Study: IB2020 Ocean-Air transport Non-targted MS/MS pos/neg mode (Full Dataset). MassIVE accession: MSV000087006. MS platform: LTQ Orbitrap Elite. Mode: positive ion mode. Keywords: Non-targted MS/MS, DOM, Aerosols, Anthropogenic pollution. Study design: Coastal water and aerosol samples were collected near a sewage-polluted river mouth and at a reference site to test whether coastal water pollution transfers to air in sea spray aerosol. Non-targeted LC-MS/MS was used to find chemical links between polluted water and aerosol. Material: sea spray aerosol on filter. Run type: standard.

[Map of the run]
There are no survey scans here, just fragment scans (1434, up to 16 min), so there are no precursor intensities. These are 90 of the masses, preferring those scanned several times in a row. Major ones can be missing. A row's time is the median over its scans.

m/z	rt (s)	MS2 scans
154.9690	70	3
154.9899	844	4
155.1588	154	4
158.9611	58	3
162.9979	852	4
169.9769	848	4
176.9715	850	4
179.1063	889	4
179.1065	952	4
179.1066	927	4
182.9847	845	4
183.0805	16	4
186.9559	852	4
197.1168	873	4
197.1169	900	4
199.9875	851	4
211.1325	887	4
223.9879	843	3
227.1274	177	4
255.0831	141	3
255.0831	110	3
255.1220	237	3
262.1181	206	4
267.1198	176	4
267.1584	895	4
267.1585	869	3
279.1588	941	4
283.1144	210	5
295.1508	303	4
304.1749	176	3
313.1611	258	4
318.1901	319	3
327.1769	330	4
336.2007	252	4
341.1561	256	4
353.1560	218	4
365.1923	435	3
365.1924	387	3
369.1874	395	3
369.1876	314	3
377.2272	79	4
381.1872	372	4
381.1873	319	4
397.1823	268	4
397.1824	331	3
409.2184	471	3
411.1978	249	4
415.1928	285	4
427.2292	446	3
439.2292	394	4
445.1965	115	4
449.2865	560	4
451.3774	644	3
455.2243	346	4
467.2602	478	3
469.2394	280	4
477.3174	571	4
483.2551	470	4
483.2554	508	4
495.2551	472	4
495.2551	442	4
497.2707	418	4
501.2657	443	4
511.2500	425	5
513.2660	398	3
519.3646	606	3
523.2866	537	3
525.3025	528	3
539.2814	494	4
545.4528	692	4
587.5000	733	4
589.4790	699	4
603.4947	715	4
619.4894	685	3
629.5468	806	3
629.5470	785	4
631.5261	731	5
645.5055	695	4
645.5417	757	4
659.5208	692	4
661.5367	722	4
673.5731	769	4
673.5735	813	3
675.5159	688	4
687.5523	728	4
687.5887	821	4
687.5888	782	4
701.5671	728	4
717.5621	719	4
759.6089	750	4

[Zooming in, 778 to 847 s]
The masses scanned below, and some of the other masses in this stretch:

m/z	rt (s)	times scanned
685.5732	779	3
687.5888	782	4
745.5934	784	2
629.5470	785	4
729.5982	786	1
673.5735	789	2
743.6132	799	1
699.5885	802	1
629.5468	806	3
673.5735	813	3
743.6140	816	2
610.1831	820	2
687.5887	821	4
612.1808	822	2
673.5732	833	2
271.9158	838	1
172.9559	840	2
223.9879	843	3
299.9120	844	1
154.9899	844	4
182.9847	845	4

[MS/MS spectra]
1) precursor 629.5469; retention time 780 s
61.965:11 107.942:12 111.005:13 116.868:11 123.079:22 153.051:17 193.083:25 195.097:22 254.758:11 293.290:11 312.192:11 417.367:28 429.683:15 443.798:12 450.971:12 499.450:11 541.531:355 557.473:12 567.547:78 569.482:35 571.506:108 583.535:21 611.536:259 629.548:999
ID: Best ion formula, uncertain: C39H74NaO4+.
Fragment ions:
629.548 C39H74NaO4+ precursor
611.536 C39H72NaO3+ (loss of H2O)
567.547 C38H72NaO+ (loss of CH2O3)
417.367 C26H50NaO2+
195.097 C9H16NaO3+
193.083 C9H14NaO3+
153.051 C6H10NaO3+

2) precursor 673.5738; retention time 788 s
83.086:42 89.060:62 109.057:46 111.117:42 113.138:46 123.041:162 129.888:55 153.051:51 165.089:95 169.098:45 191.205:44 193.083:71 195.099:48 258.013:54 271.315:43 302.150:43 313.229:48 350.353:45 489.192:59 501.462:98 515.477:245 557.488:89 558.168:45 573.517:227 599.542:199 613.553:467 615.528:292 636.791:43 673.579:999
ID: Precursor loses C2H4O2 to 613.553. Fragments with one fitting formula: 111.117 C8H15+, 89.060 C4H9O2+, 83.086 C6H11+. Formula: undetermined. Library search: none.

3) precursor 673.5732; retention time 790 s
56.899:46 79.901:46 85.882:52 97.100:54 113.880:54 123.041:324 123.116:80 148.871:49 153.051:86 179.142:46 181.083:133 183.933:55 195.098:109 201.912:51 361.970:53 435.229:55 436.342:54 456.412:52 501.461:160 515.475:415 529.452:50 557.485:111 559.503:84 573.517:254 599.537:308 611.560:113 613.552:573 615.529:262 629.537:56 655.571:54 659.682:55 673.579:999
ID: Precursor loses C2H4O2 to 613.552. Fragments with one fitting formula: 123.116 C9H15+, 97.100 C7H13+. Formula: undetermined. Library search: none.

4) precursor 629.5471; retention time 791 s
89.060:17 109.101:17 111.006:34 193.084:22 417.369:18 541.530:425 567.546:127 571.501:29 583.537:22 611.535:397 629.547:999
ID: Best ion formula, uncertain: C39H74NaO4+.
Fragment ions:
629.547 C39H74NaO4+ precursor
611.535 C39H72NaO3+ (loss of H2O)
583.537 C38H72NaO2+ (loss of CH2O2)
571.501 C36H68NaO3+ (loss of C3H6O)
567.546 C38H72NaO+ (loss of CH2O3)
111.006 C3H4NaO3+

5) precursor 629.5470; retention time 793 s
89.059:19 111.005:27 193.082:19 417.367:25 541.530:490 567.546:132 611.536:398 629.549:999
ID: Best ion formula, uncertain: C39H74NaO4+.
Fragment ions:
629.549 C39H74NaO4+ precursor
611.536 C39H72NaO3+ (loss of H2O)
567.546 C38H72NaO+ (loss of CH2O3)
417.367 C26H50NaO2+
111.005 C3H4NaO3+

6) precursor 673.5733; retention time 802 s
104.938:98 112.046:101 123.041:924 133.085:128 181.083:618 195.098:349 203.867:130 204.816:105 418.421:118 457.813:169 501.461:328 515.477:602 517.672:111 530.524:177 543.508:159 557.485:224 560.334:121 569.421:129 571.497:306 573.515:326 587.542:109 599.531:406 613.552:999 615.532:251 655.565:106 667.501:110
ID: Best ion formula, uncertain: C41H78NaO5+.
Fragment ions:
655.565 C41H76NaO4+ (loss of H2O)
613.552 C39H74NaO3+ (loss of C2H4O2)
587.542 C39H71O3+
557.485 C35H66NaO3+
543.508 C35H68NaO2+
501.461 C32H62NaO2+
195.098 C9H16NaO3+
181.083 C8H14NaO3+

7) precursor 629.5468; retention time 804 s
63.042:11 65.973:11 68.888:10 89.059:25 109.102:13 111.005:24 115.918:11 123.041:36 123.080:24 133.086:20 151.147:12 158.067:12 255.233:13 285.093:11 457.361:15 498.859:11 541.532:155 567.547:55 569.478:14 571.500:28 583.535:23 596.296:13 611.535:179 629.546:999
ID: Best ion formula, uncertain: C39H74NaO4+.
Fragment ions:
629.546 C39H74NaO4+ precursor
611.535 C39H72NaO3+ (loss of H2O)
567.547 C38H72NaO+ (loss of CH2O3)
457.361 C28H50NaO3+
255.233 C16H31O2+
151.147 C11H19+
111.005 C3H4NaO3+
109.102 C8H13+

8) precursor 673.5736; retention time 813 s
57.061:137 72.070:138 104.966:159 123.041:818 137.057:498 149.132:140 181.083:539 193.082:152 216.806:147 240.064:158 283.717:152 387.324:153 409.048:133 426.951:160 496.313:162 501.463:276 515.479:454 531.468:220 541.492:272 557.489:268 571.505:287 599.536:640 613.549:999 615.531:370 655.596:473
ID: Best ion formula, uncertain: C41H78NaO5+.
Fragment ions:
613.549 C39H74NaO3+ (loss of C2H4O2)
557.489 C35H66NaO3+
541.492 C35H66NaO2+
387.324 C24H44NaO2+
193.082 C9H14NaO3+
181.083 C8H14NaO3+
149.132 C11H17+
137.057 C6H10NaO2+

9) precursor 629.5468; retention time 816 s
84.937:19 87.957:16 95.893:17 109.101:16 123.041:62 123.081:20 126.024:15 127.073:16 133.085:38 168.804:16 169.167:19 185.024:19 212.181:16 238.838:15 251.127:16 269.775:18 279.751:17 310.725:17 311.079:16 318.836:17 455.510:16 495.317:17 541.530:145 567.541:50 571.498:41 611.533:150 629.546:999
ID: Precursor loses H2O to 611.533. Fragments with one fitting formula: 109.101 C8H13+. Formula: undetermined. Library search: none.

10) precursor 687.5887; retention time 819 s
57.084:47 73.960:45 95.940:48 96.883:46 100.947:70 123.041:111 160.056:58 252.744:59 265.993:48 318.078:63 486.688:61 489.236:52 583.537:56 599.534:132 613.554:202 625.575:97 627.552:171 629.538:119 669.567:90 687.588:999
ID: Tentative formulas, best first: C39H79N2O7+, score 0.13. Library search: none.

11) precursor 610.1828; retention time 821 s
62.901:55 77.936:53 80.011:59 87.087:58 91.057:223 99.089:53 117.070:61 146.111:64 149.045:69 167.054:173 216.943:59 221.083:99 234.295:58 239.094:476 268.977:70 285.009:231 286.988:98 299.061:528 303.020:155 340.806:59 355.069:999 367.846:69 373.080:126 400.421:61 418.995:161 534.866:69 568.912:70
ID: Reads as siloxane background ion.

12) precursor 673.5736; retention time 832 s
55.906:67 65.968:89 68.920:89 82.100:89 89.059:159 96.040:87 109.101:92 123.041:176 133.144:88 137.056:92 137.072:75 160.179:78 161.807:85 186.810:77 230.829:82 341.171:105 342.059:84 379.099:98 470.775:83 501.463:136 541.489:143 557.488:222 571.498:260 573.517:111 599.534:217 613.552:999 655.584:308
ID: Best ion formula, uncertain: C41H78NaO5+.
Fragment ions:
613.552 C39H74NaO3+ (loss of C2H4O2)
573.517 C36H70NaO3+
557.488 C35H66NaO3+
137.056 C6H10NaO2+
109.101 C8H13+

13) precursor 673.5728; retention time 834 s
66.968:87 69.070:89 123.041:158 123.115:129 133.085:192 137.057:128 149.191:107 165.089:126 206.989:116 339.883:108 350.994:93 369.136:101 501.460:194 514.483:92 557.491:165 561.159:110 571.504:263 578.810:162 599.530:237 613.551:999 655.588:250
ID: Best ion formula, uncertain: C41H78NaO5+.
Fragment ions:
613.551 C39H74NaO3+ (loss of C2H4O2)
557.491 C35H66NaO3+
501.460 C32H62NaO2+
165.089 C8H14NaO2+
137.057 C6H10NaO2+
69.070 C5H9+

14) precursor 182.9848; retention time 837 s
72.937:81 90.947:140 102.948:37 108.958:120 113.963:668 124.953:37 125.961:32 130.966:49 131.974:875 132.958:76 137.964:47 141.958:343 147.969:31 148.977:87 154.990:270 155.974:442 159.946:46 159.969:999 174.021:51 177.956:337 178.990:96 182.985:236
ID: Reads as inorganic or metal-containing ion.

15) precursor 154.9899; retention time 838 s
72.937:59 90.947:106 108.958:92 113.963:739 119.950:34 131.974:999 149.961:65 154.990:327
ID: Reads as inorganic or metal-containing ion.

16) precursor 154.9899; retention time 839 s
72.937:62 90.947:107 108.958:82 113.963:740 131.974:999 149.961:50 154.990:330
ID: Reads as inorganic or metal-containing ion.

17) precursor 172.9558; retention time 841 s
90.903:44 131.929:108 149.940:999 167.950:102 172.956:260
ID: Reads as inorganic or metal-containing ion.

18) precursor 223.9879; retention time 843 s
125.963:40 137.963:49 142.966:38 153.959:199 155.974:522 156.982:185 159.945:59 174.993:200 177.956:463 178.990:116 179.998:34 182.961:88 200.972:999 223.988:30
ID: Reads as inorganic or metal-containing ion.

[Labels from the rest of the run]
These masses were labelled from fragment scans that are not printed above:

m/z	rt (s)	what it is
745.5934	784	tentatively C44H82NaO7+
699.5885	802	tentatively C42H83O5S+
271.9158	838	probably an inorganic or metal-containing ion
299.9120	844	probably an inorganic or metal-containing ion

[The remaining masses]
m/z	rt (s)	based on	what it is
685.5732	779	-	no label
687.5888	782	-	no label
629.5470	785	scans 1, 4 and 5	tentatively C39H74NaO4+
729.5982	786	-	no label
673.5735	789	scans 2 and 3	no label
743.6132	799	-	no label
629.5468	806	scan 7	tentatively C39H74NaO4+
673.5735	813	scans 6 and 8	tentatively C41H78NaO5+
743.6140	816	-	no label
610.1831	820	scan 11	probably a siloxane background ion
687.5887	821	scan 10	no label
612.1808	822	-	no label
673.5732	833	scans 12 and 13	tentatively C41H78NaO5+
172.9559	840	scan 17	probably an inorganic or metal-containing ion
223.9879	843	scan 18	probably an inorganic or metal-containing ion
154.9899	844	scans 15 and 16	probably an inorganic or metal-containing ion
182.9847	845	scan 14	probably an inorganic or metal-containing ion